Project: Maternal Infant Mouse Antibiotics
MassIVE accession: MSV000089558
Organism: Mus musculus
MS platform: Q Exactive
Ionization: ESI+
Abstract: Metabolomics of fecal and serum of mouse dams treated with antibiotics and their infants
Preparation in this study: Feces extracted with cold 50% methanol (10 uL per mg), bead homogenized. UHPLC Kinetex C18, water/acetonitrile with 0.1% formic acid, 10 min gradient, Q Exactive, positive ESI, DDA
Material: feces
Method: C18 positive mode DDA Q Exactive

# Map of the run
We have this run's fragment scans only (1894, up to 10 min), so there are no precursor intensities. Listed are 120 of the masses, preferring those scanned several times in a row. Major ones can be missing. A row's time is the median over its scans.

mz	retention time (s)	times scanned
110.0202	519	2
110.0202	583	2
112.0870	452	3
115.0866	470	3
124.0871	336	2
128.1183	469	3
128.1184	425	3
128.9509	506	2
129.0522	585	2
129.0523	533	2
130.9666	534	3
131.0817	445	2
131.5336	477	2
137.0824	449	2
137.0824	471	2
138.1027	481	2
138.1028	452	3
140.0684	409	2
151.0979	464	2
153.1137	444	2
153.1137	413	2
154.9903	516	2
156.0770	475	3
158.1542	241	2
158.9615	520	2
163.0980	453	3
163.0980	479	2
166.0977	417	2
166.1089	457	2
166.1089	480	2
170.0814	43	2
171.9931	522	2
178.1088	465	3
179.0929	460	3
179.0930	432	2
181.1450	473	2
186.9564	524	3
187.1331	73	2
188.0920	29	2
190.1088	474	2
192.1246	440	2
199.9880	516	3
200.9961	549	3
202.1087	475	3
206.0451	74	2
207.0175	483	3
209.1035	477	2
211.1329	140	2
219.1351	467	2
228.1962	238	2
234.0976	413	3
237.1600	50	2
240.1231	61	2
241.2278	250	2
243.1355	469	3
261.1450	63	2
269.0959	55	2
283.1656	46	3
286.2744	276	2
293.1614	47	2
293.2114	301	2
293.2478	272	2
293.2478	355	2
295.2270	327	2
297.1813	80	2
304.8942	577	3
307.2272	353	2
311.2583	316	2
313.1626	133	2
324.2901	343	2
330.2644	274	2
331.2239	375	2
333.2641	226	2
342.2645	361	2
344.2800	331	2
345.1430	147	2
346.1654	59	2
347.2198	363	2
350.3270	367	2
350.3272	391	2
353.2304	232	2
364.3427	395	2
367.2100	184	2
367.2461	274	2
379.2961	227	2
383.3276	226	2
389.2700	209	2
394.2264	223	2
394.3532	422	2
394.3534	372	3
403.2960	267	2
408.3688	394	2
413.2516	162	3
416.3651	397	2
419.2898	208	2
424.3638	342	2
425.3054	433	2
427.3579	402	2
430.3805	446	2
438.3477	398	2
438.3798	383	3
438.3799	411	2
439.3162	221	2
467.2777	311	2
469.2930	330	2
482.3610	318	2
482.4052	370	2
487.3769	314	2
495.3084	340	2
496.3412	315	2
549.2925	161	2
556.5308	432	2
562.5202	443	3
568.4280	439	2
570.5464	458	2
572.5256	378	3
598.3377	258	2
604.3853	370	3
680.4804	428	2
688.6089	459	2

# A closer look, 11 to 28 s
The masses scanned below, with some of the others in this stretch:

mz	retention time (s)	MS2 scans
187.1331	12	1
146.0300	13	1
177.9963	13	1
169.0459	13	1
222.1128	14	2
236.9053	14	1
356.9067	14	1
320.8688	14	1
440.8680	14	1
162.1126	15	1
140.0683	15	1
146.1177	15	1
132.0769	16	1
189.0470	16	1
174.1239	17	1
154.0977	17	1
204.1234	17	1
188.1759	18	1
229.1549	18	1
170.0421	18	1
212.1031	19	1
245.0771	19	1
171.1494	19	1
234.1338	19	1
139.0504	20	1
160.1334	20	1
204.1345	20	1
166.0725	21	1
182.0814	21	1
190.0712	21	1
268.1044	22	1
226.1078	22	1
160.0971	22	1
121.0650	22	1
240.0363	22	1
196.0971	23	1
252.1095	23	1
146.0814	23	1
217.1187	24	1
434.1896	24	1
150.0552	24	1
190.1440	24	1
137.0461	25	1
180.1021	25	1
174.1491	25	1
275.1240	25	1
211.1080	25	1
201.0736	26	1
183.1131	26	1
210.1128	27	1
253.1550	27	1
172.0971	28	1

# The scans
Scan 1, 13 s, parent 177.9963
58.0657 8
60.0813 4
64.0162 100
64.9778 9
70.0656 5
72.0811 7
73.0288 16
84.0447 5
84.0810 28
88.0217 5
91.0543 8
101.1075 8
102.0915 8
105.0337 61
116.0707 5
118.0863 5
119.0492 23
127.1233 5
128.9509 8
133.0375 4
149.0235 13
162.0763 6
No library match. No formula scored well.

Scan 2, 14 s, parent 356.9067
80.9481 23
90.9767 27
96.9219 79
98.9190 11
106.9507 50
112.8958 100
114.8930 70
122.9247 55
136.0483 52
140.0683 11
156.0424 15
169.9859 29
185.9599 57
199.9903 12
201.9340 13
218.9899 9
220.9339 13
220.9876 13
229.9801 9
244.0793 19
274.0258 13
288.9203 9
Reads as inorganic or metal-containing ion. Estimated probability 0.65.

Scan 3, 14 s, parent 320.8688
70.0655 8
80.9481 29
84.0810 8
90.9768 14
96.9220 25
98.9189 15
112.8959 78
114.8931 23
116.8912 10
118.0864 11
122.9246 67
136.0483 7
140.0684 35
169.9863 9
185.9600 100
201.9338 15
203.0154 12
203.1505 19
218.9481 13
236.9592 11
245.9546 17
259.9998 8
Reads as inorganic or metal-containing ion. Estimated probability 0.65.

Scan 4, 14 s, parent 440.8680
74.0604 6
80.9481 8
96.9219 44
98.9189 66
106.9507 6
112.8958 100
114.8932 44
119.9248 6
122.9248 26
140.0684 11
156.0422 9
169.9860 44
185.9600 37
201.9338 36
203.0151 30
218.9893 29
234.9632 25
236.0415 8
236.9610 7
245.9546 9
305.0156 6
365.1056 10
Reads as inorganic or metal-containing ion. Estimated probability 0.65.

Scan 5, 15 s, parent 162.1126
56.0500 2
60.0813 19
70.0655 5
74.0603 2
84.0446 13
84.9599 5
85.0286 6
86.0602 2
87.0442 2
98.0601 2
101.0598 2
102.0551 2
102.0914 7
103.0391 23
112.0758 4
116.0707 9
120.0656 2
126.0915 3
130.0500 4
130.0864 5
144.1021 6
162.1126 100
Composition C7H16NO3+; not identified further. Estimated probability 1.00.
Annotated peaks:
- 56.0500 C3H6N+
- 60.0813 C3H10N+
- 70.0655 C4H8N+ (loss of C3H8O3)
- 74.0603 C3H8NO+ (loss of C4H8O2)
- 84.0446 C4H6NO+
- 85.0286 C4H5O2+
- 86.0602 C4H8NO+ (loss of C3H8O2)
- 87.0442 C4H7O2+ (loss of C3H9NO)
- 98.0601 C5H8NO+
- 101.0598 C5H9O2+ (loss of C2H7NO)
- 102.0551 C4H8NO2+ (loss of C3H8O)
- 102.0914 C5H12NO+ (loss of C2H4O2)
- 103.0391 C4H7O3+ (loss of C3H9N)
- 112.0758 C6H10NO+
- 116.0707 C5H10NO2+ (loss of C2H6O)
- 120.0656 C4H10NO3+ (loss of C3H6)
- 126.0915 C7H12NO+ (loss of 2 H2O)
- 130.0864 C6H12NO2+ (loss of CH4O)
- 144.1021 C7H14NO2+ (loss of H2O)
- 162.1126 C7H16NO3+ precursor

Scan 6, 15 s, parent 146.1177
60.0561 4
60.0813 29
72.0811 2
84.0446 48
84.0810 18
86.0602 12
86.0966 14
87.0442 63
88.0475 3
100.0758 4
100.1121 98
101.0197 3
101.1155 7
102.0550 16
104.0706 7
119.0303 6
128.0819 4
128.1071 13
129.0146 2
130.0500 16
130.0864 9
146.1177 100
Composition C7H16NO2+; not identified further. Estimated probability 1.00. Class: Carboxylic acids and derivatives.
Annotated peaks:
- 60.0813 C3H10N+ (loss of C4H6O2)
- 84.0446 C4H6NO+
- 84.0810 C5H10N+ (loss of C2H6O2)
- 86.0602 C4H8NO+ (loss of C3H8O)
- 86.0966 C5H12N+ (loss of C2H4O2)
- 87.0442 C4H7O2+ (loss of C3H9N)
- 100.1121 C6H14N+ (loss of CH2O2)
- 102.0550 C4H8NO2+ (loss of C3H8)
- 104.0706 C4H10NO2+ (loss of C3H6)
- 128.1071 C7H14NO+ (loss of H2O)
- 130.0864 C6H12NO2+ (loss of CH4)
- 146.1177 C7H16NO2+ precursor

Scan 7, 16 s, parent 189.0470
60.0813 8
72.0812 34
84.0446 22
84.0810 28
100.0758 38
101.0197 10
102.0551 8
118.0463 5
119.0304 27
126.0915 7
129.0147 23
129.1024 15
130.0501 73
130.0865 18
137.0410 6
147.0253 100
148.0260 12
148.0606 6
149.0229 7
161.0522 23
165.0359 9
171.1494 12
Probably not a sample metabolite as such: magnesium adduct ion, MgC3H9N4O4+. A better scan would help confirm this. Estimated probability 0.69.

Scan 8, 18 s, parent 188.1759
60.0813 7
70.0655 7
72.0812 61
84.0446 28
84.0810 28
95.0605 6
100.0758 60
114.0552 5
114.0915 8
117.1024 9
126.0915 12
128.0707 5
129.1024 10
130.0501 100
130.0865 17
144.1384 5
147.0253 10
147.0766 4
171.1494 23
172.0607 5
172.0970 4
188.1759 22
[M+H]+ of C9H21N3O; best candidate, uncertain: N1-Acetylspermidine, CC(=O)NCCCNCCCCN. Estimated probability 0.53. Class: Carboximidic acids and derivatives.
Annotated peaks:
- 60.0813 C3H10N+
- 70.0655 C4H8N+
- 72.0812 C4H10N+
- 84.0446 C4H6NO+
- 84.0810 C5H10N+
- 95.0605 C5H7N2+
- 100.0758 C5H10NO+ (loss of C4H12N2)
- 114.0915 C6H12NO+ (loss of C3H10N2)
- 117.1024 C5H13N2O+ (loss of C4H9N)
- 129.1024 C6H13N2O+ (loss of C3H9N)
- 144.1384 C8H18NO+ (loss of CH4N2)
- 171.1494 C9H19N2O+ (loss of NH3)
- 188.1759 C9H22N3O+ precursor
Chance of each structure for C9H21N3O [M+H]+:
- N1-Acetylspermidine, CC(=O)NCCCNCCCCN: 0.53
- something else: 0.47

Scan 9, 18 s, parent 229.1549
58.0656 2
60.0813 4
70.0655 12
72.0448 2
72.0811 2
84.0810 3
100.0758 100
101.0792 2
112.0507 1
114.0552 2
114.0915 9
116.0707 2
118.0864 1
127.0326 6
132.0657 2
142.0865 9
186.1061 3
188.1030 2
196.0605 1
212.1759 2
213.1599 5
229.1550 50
Composition C11H21N2O3+; not identified further. Estimated probability 0.97.
Annotated peaks:
- 60.0813 C3H10N+
- 70.0655 C4H8N+
- 100.0758 C5H10NO+
- 114.0915 C6H12NO+
- 142.0865 C7H12NO2+ (loss of C4H9NO)
- 229.1550 C11H21N2O3+ precursor
Chance of each structure:
- Tmap, CC(C(=O)N1CCCC1C(=O)[O-])[N+](C)(C)C as [M]+: 0.23
- C[N+](C)(C)CCC(=O)N1CCCC1C(=O)O as [M]+ (in silico): 0.03
- something else: 0.74

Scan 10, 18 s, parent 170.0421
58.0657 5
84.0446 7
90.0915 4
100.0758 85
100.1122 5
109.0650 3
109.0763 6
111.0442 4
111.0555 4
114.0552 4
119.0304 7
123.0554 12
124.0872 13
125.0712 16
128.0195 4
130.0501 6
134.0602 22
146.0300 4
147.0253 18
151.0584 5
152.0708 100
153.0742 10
Best ion formula, uncertain: C5H9NNaO4+. The call may need more than this one scan. Much of the strong signal is not assigned to this ion.

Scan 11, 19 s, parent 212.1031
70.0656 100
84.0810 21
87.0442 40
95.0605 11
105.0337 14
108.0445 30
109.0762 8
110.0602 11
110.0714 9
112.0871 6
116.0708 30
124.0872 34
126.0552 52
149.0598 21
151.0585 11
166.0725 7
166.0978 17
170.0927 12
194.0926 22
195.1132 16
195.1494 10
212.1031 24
Likely formula C9H13N3O3 ([M+H]+, ion C9H14N3O3+). Estimated probability 0.85. Class: Carboxylic acids and derivatives.
Annotated peaks:
- 70.0656 C4H8N+
- 84.0810 C5H10N+
- 87.0442 C4H7O2+
- 95.0605 C5H7N2+
- 105.0337 C7H5O+
- 108.0445 C6H6NO+
- 109.0762 C6H9N2+
- 110.0602 C6H8NO+
- 110.0714 C5H8N3+
- 112.0871 C5H10N3+
- 116.0708 C5H10NO2+ (loss of C4H4N2O)
- 124.0872 C6H10N3+ (loss of C3H4O3)
- 126.0552 C6H8NO2+ (loss of C3H6N2O)
- 166.0978 C8H12N3O+ (loss of CH2O2)
- 170.0927 C7H12N3O2+ (loss of C2H2O)
- 194.0926 C9H12N3O2+ (loss of H2O)
- 212.1031 C9H14N3O3+ precursor

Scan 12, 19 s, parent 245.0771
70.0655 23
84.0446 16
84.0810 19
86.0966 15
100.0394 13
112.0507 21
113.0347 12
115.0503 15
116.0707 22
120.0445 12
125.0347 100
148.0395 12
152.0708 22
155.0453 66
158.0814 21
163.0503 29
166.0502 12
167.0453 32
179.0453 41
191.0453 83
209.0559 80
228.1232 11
Formula C9H12N2O6, ion [M+H]+. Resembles Pseudouridine (OCC1OC(c2cnc(O)nc2O)C(O)C1O) but not peak for peak; possibly an isomer. Compound class: Nucleosides, nucleotides, and analogues / Nucleoside and nucleotide analogues.
Annotated peaks:
- 84.0446 C4H6NO+
- 100.0394 C4H6NO2+
- 120.0445 C7H6NO+
- 125.0347 C5H5N2O2+
- 148.0395 C8H6NO2+
- 155.0453 C6H7N2O3+ (loss of C3H6O3)
- 163.0503 C8H7N2O2+
- 166.0502 C8H8NO3+ (loss of CH5NO3)
- 167.0453 C7H7N2O3+ (loss of C2H6O3)
- 179.0453 C8H7N2O3+
- 191.0453 C9H7N2O3+ (loss of 3 H2O)
- 209.0559 C9H9N2O4+ (loss of 2 H2O)

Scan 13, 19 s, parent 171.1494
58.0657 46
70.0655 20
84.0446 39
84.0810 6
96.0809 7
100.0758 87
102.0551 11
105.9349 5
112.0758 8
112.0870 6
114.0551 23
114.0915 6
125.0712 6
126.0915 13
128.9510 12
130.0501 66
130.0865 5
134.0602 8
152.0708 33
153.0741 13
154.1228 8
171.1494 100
Comes out with scan 8, and together they fit one molecule, C9H21N3O, as [M+H]+ there and [M+H-NH3]+ here. The ion is then C9H19N2O+.
Annotated peaks:
- 58.0657 C3H8N+
- 70.0655 C4H8N+
- 84.0446 C4H6NO+ (loss of C5H13N)
- 84.0810 C5H10N+ (loss of C4H9NO)
- 96.0809 C6H10N+ (loss of C3H9NO)
- 100.0758 C5H10NO+ (loss of C4H9N)
- 112.0758 C6H10NO+ (loss of C3H9N)
- 114.0915 C6H12NO+ (loss of C3H7N)
- 126.0915 C7H12NO+ (loss of C2H7N)
- 154.1228 C9H16NO+ (loss of NH3)
- 171.1494 C9H19N2O+ precursor

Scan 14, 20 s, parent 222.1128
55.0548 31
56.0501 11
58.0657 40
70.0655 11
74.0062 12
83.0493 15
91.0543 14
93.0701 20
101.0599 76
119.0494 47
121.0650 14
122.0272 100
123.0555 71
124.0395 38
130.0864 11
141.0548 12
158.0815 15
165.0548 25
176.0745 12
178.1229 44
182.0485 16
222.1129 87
Likely formula C12H15NO3 ([M+H]+, ion C12H16NO3+). Estimated probability 0.86.
Annotated peaks:
- 55.0548 C4H7+
- 56.0501 C3H6N+
- 58.0657 C3H8N+
- 70.0655 C4H8N+
- 83.0493 C5H7O+
- 91.0543 C7H7+
- 93.0701 C7H9+
- 101.0599 C5H9O2+
- 119.0494 C8H7O+
- 121.0650 C8H9O+
- 124.0395 C6H6NO2+ (loss of C6H10O)
- 130.0864 C6H12NO2+ (loss of C6H4O)
- 141.0548 C7H9O3+ (loss of C5H7N)
- 158.0815 C7H12NO3+ (loss of C5H4)
- 165.0548 C9H9O3+ (loss of C3H7N)
- 178.1229 C11H16NO+ (loss of CO2)
- 222.1129 C12H16NO3+ precursor

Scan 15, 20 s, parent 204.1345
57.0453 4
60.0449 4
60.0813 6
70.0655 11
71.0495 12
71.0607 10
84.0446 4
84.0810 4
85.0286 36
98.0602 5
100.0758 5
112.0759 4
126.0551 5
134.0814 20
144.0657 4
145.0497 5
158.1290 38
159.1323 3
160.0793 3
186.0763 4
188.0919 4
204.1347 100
Likely formula C8H17N3O3 ([M+H]+, ion C8H18N3O3+). Estimated probability 0.94.
Annotated peaks:
- 57.0453 C2H5N2+
- 60.0449 C2H6NO+
- 60.0813 C3H10N+
- 70.0655 C4H8N+
- 71.0495 C4H7O+
- 71.0607 C3H7N2+
- 84.0446 C4H6NO+
- 84.0810 C5H10N+
- 85.0286 C4H5O2+
- 98.0602 C5H8NO+
- 100.0758 C5H10NO+
- 112.0759 C6H10NO+ (loss of C2H8N2O2)
- 126.0551 C6H8NO2+
- 134.0814 C5H12NO3+ (loss of C3H6N2)
- 144.0657 C6H10NO3+ (loss of C2H8N2)
- 158.1290 C7H16N3O+ (loss of CH2O2)
- 204.1347 C8H18N3O3+ precursor
Chance of each structure for C8H17N3O3 [M+H]+:
- CN=C(NC)NCCCC(O)C(=O)O (in silico): 0.19
- something else: 0.81

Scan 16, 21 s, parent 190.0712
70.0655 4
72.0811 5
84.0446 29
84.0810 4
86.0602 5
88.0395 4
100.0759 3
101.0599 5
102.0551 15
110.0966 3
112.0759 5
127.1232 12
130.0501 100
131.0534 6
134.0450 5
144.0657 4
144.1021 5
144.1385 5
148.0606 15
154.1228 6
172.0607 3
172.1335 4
Neutral formula C7H11NO5 ([M+H]+); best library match N-acetyl-dl-glutamic acid, SMILES CC(=O)NC(CCC(=O)O)C(=O)O. A positional isomer or stereoisomer could give the same spectrum. (Carboxylic acids and derivatives).
Annotated peaks:
- 70.0655 C4H8N+
- 72.0811 C4H10N+
- 84.0446 C4H6NO+
- 84.0810 C5H10N+
- 86.0602 C4H8NO+
- 88.0395 C3H6NO2+
- 101.0599 C5H9O2+ (loss of C2H3NO3)
- 102.0551 C4H8NO2+ (loss of C3H4O3)
- 112.0759 C6H10NO+ (loss of CH2O4)
- 130.0501 C5H8NO3+ (loss of C2H4O2)
- 134.0450 C4H8NO4+ (loss of C3H4O)
- 144.0657 C6H10NO3+ (loss of CH2O2)
- 148.0606 C5H10NO4+ (loss of C2H2O)
- 172.0607 C7H10NO4+ (loss of H2O)

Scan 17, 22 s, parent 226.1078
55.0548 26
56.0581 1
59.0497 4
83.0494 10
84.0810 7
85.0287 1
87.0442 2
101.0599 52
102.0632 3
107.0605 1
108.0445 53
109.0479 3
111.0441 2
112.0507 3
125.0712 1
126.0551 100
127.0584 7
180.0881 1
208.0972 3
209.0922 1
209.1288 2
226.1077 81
Likely formula C11H15NO4 ([M+H]+, ion C11H16NO4+). Estimated probability 0.77.
Annotated peaks:
- 55.0548 C4H7+
- 59.0497 C3H7O+
- 83.0494 C5H7O+
- 84.0810 C5H10N+
- 101.0599 C5H9O2+
- 108.0445 C6H6NO+
- 126.0551 C6H8NO2+
- 226.1077 C11H16NO4+ precursor
Chance of each structure for C11H15NO4 [M+H]+:
- 5-(3-hydroxy-2-methyl-4-oxo-1-pyridinyl)pentanoic acid, Cc1c(O)c(=O)ccn1CCCCC(=O)O: 0.24
- something else: 0.76

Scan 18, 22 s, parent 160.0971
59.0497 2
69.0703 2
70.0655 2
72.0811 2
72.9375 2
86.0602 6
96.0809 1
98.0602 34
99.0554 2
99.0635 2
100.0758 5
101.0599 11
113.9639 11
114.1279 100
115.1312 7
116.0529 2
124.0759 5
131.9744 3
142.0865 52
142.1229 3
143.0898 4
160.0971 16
Likely formula C7H13NO3 ([M+H]+, ion C7H14NO3+).

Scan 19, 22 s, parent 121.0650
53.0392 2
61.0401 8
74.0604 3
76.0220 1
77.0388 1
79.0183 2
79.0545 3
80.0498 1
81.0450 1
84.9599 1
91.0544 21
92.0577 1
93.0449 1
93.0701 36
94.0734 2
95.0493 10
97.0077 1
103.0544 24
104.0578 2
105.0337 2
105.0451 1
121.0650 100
Composition C8H9O+; not identified further. Estimated probability 1.00.
Annotated peaks:
- 53.0392 C4H5+ (loss of C4H4O)
- 79.0183 C5H3O+ (loss of C3H6)
- 79.0545 C6H7+ (loss of C2H2O)
- 91.0544 C7H7+ (loss of CH2O)
- 93.0701 C7H9+ (loss of CO)
- 95.0493 C6H7O+ (loss of C2H2)
- 103.0544 C8H7+ (loss of H2O)
- 105.0337 C7H5O+ (loss of CH4)
- 121.0650 C8H9O+ precursor

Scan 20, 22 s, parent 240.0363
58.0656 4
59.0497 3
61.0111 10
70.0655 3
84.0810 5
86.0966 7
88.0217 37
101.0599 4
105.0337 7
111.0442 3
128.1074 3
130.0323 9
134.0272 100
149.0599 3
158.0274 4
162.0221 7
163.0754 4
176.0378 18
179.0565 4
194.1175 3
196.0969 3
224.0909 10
Best ion formula, uncertain: C7H14NO4S2+. Estimated probability 0.59. Class: Carboxylic acids and derivatives.
Annotated peaks:
- 61.0111 C2H5S+
- 84.0810 C5H10N+
- 86.0966 C5H12N+
- 88.0217 C3H6NS+
- 101.0599 C5H9O2+
- 105.0337 C7H5O+
- 130.0323 C5H8NOS+
- 134.0272 C4H8NO2S+
- 162.0221 C5H8NO3S+ (loss of C2H6OS)
- 176.0378 C6H10NO3S+ (loss of CH4OS)

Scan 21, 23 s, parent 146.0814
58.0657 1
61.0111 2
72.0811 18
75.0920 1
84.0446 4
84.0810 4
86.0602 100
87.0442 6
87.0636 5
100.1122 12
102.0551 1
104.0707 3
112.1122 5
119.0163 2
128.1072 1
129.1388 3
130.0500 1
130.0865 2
Level 3: C6H11NO3 | [M+H]+ | 4-acetamidobutanoate or isomer | CC(=O)NCCCC(=O)O. Class: Organic acids and derivatives > Carboxylic acids and derivatives.
Annotated peaks:
- 84.0810 C5H10N+ (loss of CH2O3)
- 86.0602 C4H8NO+ (loss of C2H4O2)
- 87.0442 C4H7O2+ (loss of C2H5NO)
- 104.0707 C4H10NO2+ (loss of C2H2O)

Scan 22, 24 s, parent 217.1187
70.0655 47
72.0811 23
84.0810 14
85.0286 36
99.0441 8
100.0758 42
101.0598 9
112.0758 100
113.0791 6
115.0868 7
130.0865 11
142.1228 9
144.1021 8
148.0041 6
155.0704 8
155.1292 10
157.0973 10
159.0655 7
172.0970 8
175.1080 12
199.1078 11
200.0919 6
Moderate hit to 2,5-Bis(acetylamino)pentanoic acid, CC(=O)NCCCC(NC(C)=O)C(=O)O; C9H16N2O4 as [M+H]+. The formula is firmer than the structure. Compound class: Organic acids and derivatives > Carboxylic acids and derivatives.
Annotated peaks:
- 70.0655 C4H8N+
- 72.0811 C4H10N+
- 84.0810 C5H10N+
- 85.0286 C4H5O2+
- 112.0758 C6H10NO+
- 115.0868 C5H11N2O+
- 130.0865 C6H12NO2+ (loss of C3H5NO2)
- 144.1021 C7H14NO2+ (loss of C2H3NO2)
- 157.0973 C7H13N2O2+ (loss of C2H4O2)
- 159.0655 C7H11O4+ (loss of C2H6N2)
- 175.1080 C7H15N2O3+ (loss of C2H2O)
- 199.1078 C9H15N2O3+ (loss of H2O)

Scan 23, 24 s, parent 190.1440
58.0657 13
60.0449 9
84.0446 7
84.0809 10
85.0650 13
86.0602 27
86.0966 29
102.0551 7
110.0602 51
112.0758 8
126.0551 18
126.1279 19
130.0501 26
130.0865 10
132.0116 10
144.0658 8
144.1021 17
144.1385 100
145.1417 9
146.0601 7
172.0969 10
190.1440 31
Likely formula C9H19NO3 ([M+H]+, ion C9H20NO3+). Estimated probability 0.95.
Annotated peaks:
- 58.0657 C3H8N+
- 60.0449 C2H6NO+
- 84.0446 C4H6NO+
- 84.0809 C5H10N+
- 85.0650 C5H9O+
- 86.0602 C4H8NO+
- 86.0966 C5H12N+
- 102.0551 C4H8NO2+ (loss of C5H12O)
- 110.0602 C6H8NO+
- 112.0758 C6H10NO+
- 126.1279 C8H16N+ (loss of CH2O2 + H2O)
- 130.0865 C6H12NO2+ (loss of C3H8O)
- 144.1021 C7H14NO2+ (loss of C2H6O)
- 144.1385 C8H18NO+ (loss of CH2O2)
- 190.1440 C9H20NO3+ precursor
Chance of each structure for C9H19NO3 [M+H]+:
- CCC(C)C(NC(C)CO)C(=O)O: 0.10
- something else: 0.90

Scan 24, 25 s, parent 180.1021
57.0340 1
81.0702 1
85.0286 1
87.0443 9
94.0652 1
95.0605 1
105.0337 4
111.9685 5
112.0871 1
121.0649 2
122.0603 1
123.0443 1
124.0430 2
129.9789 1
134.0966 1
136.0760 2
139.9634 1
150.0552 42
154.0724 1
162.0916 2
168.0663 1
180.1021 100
Composition C10H14NO2+; not identified further. Estimated probability 1.00.
Annotated peaks:
- 87.0443 C4H7O2+ (loss of C6H7N)
- 105.0337 C7H5O+ (loss of C3H9NO)
- 121.0649 C8H9O+ (loss of C2H5NO)
- 150.0552 C8H8NO2+ (loss of C2H6)
- 162.0916 C10H12NO+ (loss of H2O)
- 180.1021 C10H14NO2+ precursor

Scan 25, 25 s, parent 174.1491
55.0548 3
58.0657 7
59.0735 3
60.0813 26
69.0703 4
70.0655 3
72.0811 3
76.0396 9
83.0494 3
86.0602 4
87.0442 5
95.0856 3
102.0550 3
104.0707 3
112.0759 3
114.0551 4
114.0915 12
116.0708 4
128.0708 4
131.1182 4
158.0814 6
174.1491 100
Composition C9H20NO2+; not identified further. Estimated probability 1.00.
Annotated peaks:
- 55.0548 C4H7+
- 58.0657 C3H8N+
- 60.0813 C3H10N+
- 69.0703 C5H9+
- 70.0655 C4H8N+
- 72.0811 C4H10N+
- 76.0396 C2H6NO2+ (loss of C7H14)
- 83.0494 C5H7O+
- 86.0602 C4H8NO+ (loss of C5H12O)
- 87.0442 C4H7O2+ (loss of C5H13N)
- 95.0856 C7H11+
- 102.0550 C4H8NO2+ (loss of C5H12)
- 104.0707 C4H10NO2+ (loss of C5H10)
- 112.0759 C6H10NO+
- 114.0915 C6H12NO+ (loss of C3H8O)
- 116.0708 C5H10NO2+ (loss of C4H10)
- 174.1491 C9H20NO2+ precursor
Chance of each structure for C9H20NO2 [M]+:
- 5-carboxypentyl(trimethyl)azanium, C[N+](C)(C)CCCCCC(=O)O: 0.07
- Muscarine, CC1OC(C[N+](C)(C)C)CC1O: 0.04
- something else: 0.89

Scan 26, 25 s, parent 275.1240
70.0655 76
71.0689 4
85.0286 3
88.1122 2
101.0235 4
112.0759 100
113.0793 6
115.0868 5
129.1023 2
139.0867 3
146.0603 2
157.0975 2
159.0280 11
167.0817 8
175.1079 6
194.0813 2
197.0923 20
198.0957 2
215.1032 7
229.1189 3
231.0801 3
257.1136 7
Likely formula C11H18N2O6 ([M+H]+, ion C11H19N2O6+). Estimated probability 0.97. Class: Carboxylic acids and derivatives.
Annotated peaks:
- 70.0655 C4H8N+
- 112.0759 C6H10NO+
- 115.0868 C5H11N2O+
- 167.0817 C8H11N2O2+
- 175.1079 C7H15N2O3+
- 197.0923 C9H13N2O3+ (loss of C2H6O3)
- 215.1032 C9H15N2O4+ (loss of C2H4O2)
- 257.1136 C11H17N2O5+ (loss of H2O)
Chance of each structure for C11H18N2O6 [M+H]+:
- CC(=O)NCCCC(NC(=O)CCC(=O)O)C(=O)O (in silico): 0.19
- CC(=O)NC(CCCNC(=O)CCC(=O)O)C(=O)O (in silico): 0.05
- something else: 0.76

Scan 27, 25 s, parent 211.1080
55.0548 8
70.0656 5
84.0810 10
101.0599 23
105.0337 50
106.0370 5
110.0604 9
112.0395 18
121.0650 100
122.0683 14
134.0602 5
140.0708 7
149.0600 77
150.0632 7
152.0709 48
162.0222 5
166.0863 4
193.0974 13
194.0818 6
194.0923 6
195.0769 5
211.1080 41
Composition C10H15N2O3+; not identified further. Estimated probability 1.00.
Annotated peaks:
- 55.0548 C4H7+
- 70.0656 C4H8N+
- 84.0810 C5H10N+
- 101.0599 C5H9O2+
- 105.0337 C7H5O+
- 110.0604 C6H8NO+
- 112.0395 C5H6NO2+ (loss of C5H9NO)
- 121.0650 C8H9O+ (loss of C2H6N2O2)
- 134.0602 C8H8NO+ (loss of C2H7NO2)
- 140.0708 C7H10NO2+ (loss of C3H5NO)
- 149.0600 C9H9O2+ (loss of CH6N2O)
- 152.0709 C8H10NO2+ (loss of C2H5NO)
- 166.0863 C9H12NO2+ (loss of CH3NO)
- 193.0974 C10H13N2O2+ (loss of H2O)
- 194.0818 C10H12NO3+ (loss of NH3)
- 195.0769 C9H11N2O3+ (loss of CH4)
- 211.1080 C10H15N2O3+ precursor
Chance of each structure for C10H11NO3 [M+NH4]+:
- 2-amino-4-oxo-4-phenylbutanoic acid, NC(CC(=O)c1ccccc1)C(=O)O: 0.14
- something else: 0.86

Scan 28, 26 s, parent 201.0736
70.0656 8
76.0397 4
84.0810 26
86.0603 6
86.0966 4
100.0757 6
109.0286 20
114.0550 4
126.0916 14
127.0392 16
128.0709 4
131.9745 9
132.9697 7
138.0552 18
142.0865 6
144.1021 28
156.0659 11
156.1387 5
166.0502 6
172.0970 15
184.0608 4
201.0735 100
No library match. No formula scored well. Small ions: 156.0659 C7H10NO3+, 128.0709 C6H10NO2+, 127.0392 C6H7O3+, 76.0397 C2H6NO2+, 70.0656 C4H8N+. Possible markers: 70.0656 (proline immonium).

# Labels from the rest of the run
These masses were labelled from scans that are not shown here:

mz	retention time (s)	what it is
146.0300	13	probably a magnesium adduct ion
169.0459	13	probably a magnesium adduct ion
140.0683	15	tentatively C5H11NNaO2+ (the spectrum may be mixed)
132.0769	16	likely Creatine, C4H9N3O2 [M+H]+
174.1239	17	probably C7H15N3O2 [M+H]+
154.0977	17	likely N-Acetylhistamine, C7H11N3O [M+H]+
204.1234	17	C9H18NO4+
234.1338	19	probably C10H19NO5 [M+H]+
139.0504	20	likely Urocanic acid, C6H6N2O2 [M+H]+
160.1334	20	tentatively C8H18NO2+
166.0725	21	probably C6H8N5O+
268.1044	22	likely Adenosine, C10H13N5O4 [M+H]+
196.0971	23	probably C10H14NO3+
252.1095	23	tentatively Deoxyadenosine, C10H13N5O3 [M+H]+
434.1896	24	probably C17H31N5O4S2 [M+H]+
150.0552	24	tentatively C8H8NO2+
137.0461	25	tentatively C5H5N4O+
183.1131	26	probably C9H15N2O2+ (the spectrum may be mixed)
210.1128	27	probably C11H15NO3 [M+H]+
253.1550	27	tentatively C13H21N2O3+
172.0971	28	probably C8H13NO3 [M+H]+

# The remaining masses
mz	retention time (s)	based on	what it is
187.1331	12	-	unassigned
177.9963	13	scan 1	unassigned
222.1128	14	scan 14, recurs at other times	probably C12H15NO3 [M+H]+ (perhaps background, or a peak's tail)
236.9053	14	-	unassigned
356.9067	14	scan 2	probably an inorganic or metal-containing ion
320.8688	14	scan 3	probably an inorganic or metal-containing ion
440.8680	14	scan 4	probably an inorganic or metal-containing ion
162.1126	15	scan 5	C7H16NO3+
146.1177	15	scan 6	C7H16NO2+
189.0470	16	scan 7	probably a magnesium adduct ion
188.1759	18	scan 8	tentatively N1-Acetylspermidine, C9H21N3O [M+H]+
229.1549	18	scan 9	C11H21N2O3+
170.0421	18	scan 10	tentatively C5H9NNaO4+ (the spectrum may be mixed)
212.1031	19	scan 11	probably C9H13N3O3 [M+H]+
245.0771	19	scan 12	tentatively Pseudouridine or an isomer, C9H12N2O6 [M+H]+
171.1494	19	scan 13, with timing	probably [M+H-NH3]+ of the molecule that gives 188.1759 (tentatively N1-Acetylspermidine)
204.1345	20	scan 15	probably C8H17N3O3 [M+H]+
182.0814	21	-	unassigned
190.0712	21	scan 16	putatively N-acetyl-dl-glutamic acid, C7H11NO5 [M+H]+
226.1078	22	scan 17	probably C11H15NO4 [M+H]+
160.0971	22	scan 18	probably C7H13NO3 [M+H]+
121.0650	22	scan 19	C8H9O+
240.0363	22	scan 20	tentatively C7H14NO4S2+
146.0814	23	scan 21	tentatively 4-acetamidobutanoate or an isomer, C6H11NO3 [M+H]+
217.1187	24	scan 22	tentatively 2,5-Bis(acetylamino)pentanoic acid or an isomer, C9H16N2O4 [M+H]+
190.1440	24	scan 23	probably C9H19NO3 [M+H]+
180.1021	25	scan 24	C10H14NO2+
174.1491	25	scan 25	C9H20NO2+
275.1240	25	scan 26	probably C11H18N2O6 [M+H]+
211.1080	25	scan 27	C10H15N2O3+
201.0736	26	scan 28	unassigned

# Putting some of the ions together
- At 18 s, 2 masses probably come from one molecule, tentatively N1-Acetylspermidine (C9H21N3O): 188.1759 [M+H]+ and 171.1494 [M+H-NH3]+.